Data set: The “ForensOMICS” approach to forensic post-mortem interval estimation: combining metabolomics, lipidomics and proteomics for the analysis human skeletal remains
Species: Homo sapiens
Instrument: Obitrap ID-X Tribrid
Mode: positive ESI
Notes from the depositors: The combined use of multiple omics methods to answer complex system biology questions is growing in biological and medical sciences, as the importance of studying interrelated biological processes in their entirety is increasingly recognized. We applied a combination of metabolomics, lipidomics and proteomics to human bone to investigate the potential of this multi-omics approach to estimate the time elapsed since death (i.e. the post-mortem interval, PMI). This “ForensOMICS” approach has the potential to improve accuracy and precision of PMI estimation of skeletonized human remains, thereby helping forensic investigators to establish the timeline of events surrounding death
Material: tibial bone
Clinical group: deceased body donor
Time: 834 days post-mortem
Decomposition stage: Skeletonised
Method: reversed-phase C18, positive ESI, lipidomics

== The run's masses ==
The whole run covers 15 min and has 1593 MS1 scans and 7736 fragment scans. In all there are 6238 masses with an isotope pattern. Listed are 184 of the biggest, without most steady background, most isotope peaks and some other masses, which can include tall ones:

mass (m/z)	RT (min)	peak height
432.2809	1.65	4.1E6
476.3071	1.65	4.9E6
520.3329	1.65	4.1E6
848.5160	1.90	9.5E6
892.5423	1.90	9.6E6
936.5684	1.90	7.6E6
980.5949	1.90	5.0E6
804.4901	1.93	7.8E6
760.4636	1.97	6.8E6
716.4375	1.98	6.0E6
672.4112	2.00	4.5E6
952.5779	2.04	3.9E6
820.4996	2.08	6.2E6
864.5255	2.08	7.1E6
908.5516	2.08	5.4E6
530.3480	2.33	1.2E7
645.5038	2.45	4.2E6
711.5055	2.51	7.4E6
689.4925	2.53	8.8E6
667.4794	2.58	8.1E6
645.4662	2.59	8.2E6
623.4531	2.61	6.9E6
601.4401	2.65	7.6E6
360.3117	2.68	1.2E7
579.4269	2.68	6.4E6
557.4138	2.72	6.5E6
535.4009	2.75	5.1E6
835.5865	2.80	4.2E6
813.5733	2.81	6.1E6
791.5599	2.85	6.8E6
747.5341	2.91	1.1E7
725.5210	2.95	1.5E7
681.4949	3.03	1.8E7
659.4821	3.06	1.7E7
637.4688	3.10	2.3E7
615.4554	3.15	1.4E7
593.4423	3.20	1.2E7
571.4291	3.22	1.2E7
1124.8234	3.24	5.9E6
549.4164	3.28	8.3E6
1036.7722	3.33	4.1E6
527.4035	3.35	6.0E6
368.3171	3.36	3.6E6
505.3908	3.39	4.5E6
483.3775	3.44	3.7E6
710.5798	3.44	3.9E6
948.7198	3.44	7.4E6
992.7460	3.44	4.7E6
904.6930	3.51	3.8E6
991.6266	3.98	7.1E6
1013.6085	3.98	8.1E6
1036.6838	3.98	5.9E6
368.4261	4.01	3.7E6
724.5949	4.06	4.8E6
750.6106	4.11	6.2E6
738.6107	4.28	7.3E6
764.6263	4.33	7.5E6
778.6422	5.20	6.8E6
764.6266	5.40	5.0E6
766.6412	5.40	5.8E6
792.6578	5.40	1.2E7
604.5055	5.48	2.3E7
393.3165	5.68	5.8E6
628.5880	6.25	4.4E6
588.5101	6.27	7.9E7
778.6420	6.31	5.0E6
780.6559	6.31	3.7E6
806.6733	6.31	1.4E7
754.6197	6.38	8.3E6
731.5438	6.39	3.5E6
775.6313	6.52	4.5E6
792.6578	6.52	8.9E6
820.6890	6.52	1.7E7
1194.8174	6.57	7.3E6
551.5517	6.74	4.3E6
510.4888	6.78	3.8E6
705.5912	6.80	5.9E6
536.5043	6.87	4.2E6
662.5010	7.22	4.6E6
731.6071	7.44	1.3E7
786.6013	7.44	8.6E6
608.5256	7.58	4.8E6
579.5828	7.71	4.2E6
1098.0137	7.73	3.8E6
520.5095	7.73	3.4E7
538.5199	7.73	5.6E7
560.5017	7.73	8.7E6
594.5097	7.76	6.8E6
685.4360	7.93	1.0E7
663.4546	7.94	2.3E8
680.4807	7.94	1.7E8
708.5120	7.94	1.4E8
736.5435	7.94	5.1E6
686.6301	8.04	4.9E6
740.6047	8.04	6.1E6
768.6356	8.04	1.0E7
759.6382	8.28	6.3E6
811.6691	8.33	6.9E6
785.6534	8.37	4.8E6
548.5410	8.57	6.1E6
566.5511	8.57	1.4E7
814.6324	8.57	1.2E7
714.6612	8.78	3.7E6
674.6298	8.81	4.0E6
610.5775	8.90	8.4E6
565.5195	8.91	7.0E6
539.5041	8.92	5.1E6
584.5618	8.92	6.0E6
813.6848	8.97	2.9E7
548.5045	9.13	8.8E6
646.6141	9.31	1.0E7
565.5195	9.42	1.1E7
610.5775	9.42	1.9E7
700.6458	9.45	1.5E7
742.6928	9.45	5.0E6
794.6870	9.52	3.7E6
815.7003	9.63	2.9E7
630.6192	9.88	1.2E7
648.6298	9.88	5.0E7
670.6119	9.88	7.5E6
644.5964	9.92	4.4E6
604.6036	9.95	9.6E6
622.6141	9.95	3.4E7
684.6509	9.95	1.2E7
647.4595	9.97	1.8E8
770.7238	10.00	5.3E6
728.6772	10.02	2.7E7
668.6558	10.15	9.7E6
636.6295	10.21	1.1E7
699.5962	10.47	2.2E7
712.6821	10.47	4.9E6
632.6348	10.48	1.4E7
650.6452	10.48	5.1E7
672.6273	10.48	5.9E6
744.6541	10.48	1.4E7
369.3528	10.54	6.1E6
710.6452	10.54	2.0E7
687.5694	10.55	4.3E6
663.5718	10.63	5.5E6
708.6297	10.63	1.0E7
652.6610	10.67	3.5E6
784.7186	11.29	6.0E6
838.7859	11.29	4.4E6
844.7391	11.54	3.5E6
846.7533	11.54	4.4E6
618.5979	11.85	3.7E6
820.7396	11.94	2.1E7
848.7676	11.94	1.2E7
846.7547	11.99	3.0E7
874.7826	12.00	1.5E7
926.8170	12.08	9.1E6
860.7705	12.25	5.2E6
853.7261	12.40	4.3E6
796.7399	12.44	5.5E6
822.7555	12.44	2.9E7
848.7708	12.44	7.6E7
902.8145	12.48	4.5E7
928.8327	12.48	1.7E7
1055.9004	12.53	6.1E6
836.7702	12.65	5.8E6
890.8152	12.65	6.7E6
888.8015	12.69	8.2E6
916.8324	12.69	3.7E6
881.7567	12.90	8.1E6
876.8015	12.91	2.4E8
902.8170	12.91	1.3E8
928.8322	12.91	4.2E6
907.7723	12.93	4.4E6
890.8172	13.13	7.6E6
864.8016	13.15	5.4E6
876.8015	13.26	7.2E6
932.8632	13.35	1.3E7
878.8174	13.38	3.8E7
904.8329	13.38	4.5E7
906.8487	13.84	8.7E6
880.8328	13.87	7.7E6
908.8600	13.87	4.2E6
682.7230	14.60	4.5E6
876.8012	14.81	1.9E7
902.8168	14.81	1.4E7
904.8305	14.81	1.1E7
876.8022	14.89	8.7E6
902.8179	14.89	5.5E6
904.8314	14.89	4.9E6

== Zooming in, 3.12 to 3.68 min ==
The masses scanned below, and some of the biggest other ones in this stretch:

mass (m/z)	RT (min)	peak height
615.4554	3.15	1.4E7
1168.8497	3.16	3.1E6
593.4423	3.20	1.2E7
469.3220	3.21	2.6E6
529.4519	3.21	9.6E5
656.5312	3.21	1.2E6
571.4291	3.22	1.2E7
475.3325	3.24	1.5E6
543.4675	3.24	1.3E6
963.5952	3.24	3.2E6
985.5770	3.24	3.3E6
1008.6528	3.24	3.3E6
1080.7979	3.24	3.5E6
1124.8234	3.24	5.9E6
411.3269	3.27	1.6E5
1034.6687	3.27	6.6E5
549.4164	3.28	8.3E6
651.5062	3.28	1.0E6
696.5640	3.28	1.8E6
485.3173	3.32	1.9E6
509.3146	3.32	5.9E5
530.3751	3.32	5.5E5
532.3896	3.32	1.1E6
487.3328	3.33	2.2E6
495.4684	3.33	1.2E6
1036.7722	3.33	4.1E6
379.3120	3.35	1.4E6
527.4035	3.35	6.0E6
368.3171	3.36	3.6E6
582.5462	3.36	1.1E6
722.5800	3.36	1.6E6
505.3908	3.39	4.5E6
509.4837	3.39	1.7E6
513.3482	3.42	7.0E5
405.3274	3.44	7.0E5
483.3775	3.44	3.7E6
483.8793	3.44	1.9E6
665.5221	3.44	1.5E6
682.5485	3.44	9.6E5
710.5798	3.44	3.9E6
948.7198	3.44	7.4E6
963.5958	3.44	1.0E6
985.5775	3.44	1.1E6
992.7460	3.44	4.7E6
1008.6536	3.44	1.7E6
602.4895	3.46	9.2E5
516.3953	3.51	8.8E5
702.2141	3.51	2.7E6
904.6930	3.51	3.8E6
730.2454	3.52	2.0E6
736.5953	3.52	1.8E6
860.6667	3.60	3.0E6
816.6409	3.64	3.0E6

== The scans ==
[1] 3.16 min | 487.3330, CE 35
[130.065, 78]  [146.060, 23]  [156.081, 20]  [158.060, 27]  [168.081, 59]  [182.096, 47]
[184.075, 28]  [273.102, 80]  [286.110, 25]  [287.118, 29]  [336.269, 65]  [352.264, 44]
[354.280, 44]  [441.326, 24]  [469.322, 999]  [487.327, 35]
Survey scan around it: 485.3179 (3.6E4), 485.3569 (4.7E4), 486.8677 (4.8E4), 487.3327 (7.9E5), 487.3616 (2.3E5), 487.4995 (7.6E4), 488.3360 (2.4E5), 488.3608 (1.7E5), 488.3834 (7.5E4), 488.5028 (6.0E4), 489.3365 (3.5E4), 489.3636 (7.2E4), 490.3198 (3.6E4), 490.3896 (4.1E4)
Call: Mass differences fit H2O to 469.322. Formula candidates: C32H43N2O2+, score 0.83. The first would be C32H42N2O2 as [M+H]+. Under C32H43N2O2+: fragments: 469.322 C32H41N2O+, 273.102 C18H13N2O+. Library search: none.

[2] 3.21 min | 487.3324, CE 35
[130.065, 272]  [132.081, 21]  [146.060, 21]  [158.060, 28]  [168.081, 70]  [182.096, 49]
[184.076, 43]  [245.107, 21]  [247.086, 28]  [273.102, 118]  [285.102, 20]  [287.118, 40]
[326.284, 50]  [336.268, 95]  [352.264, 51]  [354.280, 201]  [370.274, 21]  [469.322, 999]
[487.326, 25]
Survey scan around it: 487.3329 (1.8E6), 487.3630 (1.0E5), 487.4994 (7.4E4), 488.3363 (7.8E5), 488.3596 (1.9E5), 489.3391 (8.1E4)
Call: Fragment formulas: 469.322 C32H41N2O+, 354.280 C24H36NO+, 273.102 C18H13N2O+, 130.065 C9H8N+. Ion C32H43N2O2+; neutral C32H42N2O2, RDBE 13; structure open.

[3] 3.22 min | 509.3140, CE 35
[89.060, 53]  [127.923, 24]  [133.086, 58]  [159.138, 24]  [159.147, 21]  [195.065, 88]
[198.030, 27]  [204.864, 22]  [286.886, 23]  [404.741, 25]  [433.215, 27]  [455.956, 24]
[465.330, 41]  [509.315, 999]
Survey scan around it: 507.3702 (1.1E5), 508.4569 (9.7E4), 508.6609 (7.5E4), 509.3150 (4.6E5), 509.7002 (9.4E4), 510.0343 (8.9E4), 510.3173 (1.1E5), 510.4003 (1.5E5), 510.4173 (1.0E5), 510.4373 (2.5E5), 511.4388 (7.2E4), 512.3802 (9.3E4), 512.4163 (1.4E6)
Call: Low-mass fragments fit 159.138 C9H19O2+, 89.060 C4H9O2+. No confident formula. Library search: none.

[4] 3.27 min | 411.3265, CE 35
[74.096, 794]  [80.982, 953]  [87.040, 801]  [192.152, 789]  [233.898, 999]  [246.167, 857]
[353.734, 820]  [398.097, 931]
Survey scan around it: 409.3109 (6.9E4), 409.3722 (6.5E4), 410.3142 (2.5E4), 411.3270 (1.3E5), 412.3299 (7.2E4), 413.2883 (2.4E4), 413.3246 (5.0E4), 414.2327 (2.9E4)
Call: Composition C28H43O2+; not identified further. This scan alone may not settle the call. Some main peaks are unassigned, so the spectrum may be mixed.

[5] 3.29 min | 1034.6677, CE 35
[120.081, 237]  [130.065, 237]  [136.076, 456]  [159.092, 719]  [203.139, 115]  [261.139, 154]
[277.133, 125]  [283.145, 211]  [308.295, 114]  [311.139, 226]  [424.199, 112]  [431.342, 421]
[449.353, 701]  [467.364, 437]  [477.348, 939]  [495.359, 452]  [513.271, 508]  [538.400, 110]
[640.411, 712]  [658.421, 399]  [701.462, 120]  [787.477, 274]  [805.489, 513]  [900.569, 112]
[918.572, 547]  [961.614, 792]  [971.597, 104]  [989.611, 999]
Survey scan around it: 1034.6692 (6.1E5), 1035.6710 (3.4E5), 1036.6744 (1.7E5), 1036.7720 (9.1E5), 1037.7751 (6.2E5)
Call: Mass differences fit C2H7N to 989.611. Low-mass fragments fit 159.092 C10H11N2+, 136.076 C8H10NO+, 130.065 C9H8N+, 120.081 C8H10N+. No confident formula. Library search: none.

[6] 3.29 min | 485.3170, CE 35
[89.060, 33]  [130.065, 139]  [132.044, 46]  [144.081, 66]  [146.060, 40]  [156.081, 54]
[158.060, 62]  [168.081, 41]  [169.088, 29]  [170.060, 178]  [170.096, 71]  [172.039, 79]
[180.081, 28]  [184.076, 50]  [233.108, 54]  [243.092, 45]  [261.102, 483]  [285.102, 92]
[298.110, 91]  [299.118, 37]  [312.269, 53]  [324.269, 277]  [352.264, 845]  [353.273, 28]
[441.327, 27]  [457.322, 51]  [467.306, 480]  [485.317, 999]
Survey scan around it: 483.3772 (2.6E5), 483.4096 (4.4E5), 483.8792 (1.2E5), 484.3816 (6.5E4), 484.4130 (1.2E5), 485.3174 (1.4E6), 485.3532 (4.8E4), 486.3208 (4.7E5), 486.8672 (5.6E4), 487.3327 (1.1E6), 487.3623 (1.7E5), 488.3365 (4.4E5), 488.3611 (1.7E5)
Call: Peaks explained: 467.306 C32H39N2O+, 352.264 C24H34NO+, 324.269 C23H34N+, 261.102 C17H13N2O+, 170.060 C11H8NO+, 130.065 C9H8N+. Best ion formula, uncertain: C32H41N2O2+.

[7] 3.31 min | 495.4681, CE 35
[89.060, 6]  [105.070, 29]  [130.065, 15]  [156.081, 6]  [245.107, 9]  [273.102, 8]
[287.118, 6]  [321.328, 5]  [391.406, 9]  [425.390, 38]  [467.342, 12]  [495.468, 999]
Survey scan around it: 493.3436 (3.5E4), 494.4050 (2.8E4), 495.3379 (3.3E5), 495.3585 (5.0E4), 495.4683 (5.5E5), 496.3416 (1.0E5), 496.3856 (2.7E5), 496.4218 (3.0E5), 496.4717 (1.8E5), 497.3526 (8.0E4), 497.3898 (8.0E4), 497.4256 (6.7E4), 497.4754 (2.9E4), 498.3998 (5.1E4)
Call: Formula candidates: C34H59N2+, score 0.73. Under C34H59N2+: peaks explained: 425.390 C29H49N2+, 130.065 C9H8N+, 105.070 C8H9+. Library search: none.

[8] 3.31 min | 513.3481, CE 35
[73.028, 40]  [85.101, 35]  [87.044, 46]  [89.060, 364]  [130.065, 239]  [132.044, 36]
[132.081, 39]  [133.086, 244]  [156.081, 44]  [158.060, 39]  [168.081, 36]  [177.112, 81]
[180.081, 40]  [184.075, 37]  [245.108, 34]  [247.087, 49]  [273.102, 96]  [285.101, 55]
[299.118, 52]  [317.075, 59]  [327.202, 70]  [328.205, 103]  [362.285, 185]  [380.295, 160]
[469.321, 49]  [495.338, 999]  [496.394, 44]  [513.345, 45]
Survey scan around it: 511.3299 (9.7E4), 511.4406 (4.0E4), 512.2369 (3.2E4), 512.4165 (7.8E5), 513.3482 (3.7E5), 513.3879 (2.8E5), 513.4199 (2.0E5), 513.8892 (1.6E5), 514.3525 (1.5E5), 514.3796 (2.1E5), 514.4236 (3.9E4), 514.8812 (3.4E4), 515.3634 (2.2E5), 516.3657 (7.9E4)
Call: Mass differences fit H2O to 495.338. Low-mass fragments fit 130.065 C9H8N+, 89.060 C4H9O2+. No confident formula. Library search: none. The spectrum may be mixed.

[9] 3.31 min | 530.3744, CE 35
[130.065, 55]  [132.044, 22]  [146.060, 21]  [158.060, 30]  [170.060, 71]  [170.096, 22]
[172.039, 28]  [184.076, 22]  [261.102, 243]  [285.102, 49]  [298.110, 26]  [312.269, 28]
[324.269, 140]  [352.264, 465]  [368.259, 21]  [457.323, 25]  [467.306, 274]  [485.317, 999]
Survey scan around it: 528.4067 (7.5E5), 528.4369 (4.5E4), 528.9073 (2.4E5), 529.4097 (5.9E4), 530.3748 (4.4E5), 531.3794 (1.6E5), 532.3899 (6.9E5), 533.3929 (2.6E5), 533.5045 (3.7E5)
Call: Mass differences fit C2H7N to 485.317. Best ion formula, uncertain: C34H48N3O2+.

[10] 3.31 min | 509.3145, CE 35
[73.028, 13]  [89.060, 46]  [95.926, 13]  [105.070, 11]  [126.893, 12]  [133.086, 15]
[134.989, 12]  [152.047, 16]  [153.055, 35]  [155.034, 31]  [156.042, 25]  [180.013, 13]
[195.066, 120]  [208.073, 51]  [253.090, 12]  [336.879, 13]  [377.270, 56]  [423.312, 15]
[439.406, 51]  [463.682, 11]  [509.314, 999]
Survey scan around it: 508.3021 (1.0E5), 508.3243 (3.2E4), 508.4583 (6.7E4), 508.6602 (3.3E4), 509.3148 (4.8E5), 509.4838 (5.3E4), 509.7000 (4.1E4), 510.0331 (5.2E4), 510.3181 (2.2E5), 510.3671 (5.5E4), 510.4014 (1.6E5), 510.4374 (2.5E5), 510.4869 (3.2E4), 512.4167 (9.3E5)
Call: Low-mass fragments fit 155.034 C7H7O4+, 153.055 C8H9O3+, 105.070 C8H9+, 89.060 C4H9O2+, 73.028 C3H5O2+. No confident formula. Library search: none.

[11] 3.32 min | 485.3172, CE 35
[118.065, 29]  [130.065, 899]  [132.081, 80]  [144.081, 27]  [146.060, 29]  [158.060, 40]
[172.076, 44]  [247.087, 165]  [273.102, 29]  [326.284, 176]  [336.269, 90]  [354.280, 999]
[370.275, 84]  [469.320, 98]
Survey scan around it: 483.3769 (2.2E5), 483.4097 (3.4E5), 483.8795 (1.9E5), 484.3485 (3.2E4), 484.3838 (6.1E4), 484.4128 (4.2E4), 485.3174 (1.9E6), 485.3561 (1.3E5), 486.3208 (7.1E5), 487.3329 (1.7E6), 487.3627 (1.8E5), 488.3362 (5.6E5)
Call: Low-mass fragments fit 132.081 C9H10N+, 130.065 C9H8N+. Formula candidates: C32H41N2O2+, score 0.30. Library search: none.

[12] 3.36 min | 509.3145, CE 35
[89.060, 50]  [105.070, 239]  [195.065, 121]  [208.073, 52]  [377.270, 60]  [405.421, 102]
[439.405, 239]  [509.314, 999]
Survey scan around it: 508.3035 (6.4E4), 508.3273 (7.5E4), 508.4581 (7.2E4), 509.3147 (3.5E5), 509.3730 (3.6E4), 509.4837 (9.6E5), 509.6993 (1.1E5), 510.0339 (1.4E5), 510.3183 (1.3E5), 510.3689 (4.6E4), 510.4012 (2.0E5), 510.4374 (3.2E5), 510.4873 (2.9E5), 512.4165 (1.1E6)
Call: Low-mass fragments fit 105.070 C8H9+, 89.060 C4H9O2+. No confident formula. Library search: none. The spectrum may be mixed.

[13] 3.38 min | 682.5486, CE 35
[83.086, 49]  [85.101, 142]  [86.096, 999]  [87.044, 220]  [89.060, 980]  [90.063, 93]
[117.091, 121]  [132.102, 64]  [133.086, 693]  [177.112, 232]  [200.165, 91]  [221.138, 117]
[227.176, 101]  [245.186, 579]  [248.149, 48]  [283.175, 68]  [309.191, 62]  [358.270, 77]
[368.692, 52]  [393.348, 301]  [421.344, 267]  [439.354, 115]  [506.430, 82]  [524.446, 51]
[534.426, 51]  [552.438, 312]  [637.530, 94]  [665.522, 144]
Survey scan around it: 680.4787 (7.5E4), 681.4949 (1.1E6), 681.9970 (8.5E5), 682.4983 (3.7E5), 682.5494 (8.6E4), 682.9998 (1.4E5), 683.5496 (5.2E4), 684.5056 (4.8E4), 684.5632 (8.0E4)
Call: Peaks explained: 552.438 C31H58N3O5+, 421.344 C25H45N2O3+, 393.348 C24H45N2O2+, 245.186 C12H25N2O3+, 87.044 C4H7O2+, 86.096 C5H12N+. C37H72N5O6+; most likely C37H68N4O6 as [M+NH4]+. No structure assigned.

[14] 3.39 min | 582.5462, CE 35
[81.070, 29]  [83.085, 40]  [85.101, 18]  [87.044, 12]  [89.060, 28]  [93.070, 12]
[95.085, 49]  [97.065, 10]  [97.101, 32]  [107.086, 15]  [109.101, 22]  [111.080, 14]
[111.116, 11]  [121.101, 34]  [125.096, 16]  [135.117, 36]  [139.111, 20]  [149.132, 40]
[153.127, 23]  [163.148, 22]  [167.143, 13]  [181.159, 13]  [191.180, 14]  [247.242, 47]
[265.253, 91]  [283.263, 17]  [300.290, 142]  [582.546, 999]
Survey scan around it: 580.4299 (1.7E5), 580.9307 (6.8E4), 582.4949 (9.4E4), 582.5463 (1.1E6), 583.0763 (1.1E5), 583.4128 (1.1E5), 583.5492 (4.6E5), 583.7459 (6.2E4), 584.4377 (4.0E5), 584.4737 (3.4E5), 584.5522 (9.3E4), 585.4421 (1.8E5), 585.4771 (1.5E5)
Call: Peaks explained: 300.290 C18H38NO2+, 265.253 C18H33O+, 95.085 C7H11+. Best ion formula, uncertain: C36H72NO4+.

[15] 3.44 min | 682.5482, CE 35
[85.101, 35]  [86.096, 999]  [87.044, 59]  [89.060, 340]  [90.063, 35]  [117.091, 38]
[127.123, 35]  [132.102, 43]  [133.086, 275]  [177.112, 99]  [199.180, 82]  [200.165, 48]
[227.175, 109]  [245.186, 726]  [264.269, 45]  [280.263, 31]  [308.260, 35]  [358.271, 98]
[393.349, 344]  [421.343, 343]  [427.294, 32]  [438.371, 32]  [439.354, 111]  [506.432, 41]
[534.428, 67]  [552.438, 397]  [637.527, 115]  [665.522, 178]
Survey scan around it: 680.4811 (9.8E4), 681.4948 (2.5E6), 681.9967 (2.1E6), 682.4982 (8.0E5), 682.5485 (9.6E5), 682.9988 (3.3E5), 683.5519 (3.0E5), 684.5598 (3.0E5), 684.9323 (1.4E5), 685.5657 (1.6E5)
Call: Fragments: 665.522 C37H69N4O6+, 552.438 C31H58N3O5+, 421.343 C25H45N2O3+, 393.349 C24H45N2O2+, 245.186 C12H25N2O3+, 86.096 C5H12N+. C37H72N5O6+; most likely C37H68N4O6 as [M+NH4]+. No structure assigned.

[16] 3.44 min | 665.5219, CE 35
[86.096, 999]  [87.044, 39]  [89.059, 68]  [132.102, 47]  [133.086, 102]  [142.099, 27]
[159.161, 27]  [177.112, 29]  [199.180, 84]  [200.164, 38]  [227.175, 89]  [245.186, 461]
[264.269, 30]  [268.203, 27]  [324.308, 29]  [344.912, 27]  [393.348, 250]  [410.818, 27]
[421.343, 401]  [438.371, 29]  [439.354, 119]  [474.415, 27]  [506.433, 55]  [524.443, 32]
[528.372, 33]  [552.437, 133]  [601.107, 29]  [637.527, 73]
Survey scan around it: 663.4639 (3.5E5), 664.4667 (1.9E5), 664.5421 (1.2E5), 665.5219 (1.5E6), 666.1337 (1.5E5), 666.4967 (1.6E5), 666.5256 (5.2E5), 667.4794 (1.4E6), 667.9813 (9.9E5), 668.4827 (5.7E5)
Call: Elutes with scan 13, and together they fit one molecule, C37H68N4O6, as [M+NH4]+ there and [M+H]+ here. So this ion is probably C37H69N4O6+.

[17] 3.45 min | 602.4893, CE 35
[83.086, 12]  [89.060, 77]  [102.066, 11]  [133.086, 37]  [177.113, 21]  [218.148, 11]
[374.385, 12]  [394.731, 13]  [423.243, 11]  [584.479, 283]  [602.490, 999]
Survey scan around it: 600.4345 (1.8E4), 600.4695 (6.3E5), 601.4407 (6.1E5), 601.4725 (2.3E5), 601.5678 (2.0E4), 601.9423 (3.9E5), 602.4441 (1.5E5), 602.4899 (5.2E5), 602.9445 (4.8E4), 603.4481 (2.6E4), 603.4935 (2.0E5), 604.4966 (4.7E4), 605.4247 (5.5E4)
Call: Fragment formulas: 584.479 C36H62N3O3+, 83.086 C6H11+. C36H64N3O4+; most likely C36H63N3O4 as [M+H]+. No structure assigned.

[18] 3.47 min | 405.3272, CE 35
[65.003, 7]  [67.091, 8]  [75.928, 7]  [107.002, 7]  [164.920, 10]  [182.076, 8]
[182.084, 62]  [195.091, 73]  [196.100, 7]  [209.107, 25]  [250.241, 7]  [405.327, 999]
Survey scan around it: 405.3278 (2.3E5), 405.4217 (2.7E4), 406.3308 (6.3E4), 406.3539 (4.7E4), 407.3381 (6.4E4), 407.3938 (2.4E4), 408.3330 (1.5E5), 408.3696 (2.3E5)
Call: Formula candidates: C28H41N2+, score 0.79. Under C28H41N2+: fragment formulas: 209.107 C14H13N2+, 195.091 C13H11N2+. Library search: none.

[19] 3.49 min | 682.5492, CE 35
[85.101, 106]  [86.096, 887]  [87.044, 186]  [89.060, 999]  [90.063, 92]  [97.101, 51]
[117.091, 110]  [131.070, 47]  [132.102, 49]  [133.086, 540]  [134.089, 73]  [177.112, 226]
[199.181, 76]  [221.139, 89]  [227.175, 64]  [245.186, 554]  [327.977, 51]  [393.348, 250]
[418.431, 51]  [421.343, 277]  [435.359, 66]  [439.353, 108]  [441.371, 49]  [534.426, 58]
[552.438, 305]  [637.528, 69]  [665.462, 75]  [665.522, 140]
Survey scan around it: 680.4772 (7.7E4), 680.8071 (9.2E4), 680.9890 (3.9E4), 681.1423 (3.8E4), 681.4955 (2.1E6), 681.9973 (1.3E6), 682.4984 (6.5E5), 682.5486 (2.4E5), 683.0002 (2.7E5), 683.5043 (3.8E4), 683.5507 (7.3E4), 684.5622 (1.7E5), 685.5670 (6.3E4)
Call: C37H72N5O6+; most likely C37H68N4O6 as [M+NH4]+. No structure assigned.

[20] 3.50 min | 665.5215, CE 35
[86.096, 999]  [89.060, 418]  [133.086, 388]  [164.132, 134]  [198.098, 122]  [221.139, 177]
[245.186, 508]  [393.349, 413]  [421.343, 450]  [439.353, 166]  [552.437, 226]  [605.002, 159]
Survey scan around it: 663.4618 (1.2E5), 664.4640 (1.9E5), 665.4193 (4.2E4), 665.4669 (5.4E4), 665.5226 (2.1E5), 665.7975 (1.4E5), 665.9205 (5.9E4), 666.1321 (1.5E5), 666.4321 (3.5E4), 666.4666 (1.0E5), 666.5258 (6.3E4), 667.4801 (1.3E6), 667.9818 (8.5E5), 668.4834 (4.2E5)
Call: Elutes with scan 13, and together they fit one molecule, C37H68N4O6, as [M+NH4]+ there and [M+H]+ here. That would make the ion C37H69N4O6+.

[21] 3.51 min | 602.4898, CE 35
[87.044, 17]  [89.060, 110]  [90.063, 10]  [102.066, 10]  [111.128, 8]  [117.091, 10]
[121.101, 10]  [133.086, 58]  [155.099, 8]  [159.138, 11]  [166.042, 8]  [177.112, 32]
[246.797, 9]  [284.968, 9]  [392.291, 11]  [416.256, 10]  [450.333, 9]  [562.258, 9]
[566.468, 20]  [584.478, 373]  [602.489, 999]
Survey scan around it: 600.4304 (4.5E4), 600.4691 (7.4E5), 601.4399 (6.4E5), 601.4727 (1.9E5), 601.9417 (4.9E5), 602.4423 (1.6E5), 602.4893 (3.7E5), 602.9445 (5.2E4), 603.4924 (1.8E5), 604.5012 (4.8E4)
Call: C36H64N3O4+; most likely C36H63N3O4 as [M+H]+. No structure assigned.

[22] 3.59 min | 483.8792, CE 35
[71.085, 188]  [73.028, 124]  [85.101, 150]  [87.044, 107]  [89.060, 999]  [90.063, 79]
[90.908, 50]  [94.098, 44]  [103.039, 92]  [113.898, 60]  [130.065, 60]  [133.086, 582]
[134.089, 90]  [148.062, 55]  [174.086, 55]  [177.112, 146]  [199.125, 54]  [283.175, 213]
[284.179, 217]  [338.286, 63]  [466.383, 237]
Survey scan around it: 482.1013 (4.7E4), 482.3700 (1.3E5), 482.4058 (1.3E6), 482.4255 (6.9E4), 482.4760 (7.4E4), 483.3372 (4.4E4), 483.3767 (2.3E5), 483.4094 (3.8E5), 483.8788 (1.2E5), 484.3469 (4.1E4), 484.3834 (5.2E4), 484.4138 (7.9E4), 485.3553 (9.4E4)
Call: Low-mass fragments fit 89.060 C4H9O2+, 87.044 C4H7O2+, 85.101 C6H13+, 73.028 C3H5O2+, 71.085 C5H11+. No confident formula. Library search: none. The spectrum may be mixed.

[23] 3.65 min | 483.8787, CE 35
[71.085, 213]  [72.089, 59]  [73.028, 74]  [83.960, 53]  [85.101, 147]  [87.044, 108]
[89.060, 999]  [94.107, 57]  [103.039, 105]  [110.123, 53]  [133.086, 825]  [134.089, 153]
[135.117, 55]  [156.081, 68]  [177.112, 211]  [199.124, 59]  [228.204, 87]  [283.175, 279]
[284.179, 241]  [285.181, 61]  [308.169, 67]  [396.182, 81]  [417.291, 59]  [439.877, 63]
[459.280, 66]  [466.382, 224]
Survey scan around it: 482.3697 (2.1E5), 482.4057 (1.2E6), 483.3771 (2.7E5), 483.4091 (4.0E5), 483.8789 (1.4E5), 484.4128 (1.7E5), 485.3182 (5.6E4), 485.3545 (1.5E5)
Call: Low-mass fragments fit 103.039 C4H7O3+, 89.060 C4H9O2+, 87.044 C4H7O2+, 85.101 C6H13+, 71.085 C5H11+. No confident formula. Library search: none. The spectrum may be mixed.

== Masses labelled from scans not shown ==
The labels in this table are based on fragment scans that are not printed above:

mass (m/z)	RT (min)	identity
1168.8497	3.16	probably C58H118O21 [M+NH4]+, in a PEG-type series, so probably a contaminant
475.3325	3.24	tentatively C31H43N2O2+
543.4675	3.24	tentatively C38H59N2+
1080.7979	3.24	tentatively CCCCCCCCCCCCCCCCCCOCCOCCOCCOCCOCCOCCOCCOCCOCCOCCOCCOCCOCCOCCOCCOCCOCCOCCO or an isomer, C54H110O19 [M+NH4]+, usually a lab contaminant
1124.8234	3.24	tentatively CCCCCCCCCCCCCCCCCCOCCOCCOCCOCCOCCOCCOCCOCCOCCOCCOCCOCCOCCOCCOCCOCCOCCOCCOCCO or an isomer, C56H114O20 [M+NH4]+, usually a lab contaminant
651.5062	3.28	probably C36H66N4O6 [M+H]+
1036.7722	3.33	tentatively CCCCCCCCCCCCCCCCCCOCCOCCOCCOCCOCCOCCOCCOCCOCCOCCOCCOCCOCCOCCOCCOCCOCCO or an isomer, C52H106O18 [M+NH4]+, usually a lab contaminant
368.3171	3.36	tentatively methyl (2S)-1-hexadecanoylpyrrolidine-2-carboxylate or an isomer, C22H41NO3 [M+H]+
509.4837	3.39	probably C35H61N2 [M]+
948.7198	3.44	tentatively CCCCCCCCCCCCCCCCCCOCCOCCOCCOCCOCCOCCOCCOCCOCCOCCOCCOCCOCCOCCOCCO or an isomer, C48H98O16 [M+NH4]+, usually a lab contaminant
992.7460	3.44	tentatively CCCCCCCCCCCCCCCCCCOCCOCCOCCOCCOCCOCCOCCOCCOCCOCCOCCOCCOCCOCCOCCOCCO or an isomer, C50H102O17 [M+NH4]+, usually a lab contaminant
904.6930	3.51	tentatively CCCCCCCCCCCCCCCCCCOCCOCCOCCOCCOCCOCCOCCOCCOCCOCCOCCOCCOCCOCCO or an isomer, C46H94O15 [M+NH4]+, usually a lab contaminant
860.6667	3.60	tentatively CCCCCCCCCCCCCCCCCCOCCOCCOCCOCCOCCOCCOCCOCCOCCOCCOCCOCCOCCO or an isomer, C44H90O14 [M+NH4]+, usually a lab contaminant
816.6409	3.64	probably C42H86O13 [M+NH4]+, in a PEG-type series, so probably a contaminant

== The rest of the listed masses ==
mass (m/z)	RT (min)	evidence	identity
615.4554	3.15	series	probably a PEG-type polymer or detergent, in a series 44.026 Da apart in neutral mass
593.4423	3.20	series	probably a PEG-type polymer or detergent, in a series 44.026 Da apart in neutral mass
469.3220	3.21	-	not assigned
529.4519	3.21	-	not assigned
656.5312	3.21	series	probably a PEG-type polymer or detergent, in a series 44.026 Da apart in neutral mass
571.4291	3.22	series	probably a PEG-type polymer or detergent, in a series 44.026 Da apart in neutral mass
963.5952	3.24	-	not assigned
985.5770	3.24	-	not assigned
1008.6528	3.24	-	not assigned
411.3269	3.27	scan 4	probably C28H43O2+ (the spectrum may be mixed)
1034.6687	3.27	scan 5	not assigned
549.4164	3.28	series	probably a PEG-type polymer or detergent, in a series 44.026 Da apart in neutral mass
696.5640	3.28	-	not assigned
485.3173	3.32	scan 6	tentatively C32H41N2O2+
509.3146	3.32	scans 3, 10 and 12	not assigned
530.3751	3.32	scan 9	tentatively C34H48N3O2+
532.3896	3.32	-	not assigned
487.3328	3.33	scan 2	C32H43N2O2+
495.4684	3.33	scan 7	not assigned
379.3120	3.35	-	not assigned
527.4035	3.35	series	probably a PEG-type polymer or detergent, in a series 44.026 Da apart in neutral mass
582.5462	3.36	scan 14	tentatively C36H72NO4+
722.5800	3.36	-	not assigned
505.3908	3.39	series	probably a PEG-type polymer or detergent, in a series 44.026 Da apart in neutral mass
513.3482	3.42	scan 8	not assigned
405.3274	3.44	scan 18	not assigned
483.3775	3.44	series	probably a PEG-type polymer or detergent, in a series 44.026 Da apart in neutral mass
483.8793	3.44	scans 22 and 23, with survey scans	probably an isotope peak of 483.3775
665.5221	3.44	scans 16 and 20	probably C37H68N4O6 [M+H]+
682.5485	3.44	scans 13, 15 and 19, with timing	probably [M+NH4]+ of the molecule that gives 665.5221 (C37H68N4O6)
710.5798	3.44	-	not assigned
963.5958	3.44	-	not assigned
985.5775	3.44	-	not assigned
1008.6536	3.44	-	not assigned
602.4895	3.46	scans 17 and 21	probably C36H63N3O4 [M+H]+
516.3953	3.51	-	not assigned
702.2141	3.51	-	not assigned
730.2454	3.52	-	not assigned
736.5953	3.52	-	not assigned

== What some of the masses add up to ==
- At 3.44 min, 2 masses probably come from one molecule, C37H68N4O6: 665.5221 [M+H]+ and 682.5485 [M+NH4]+.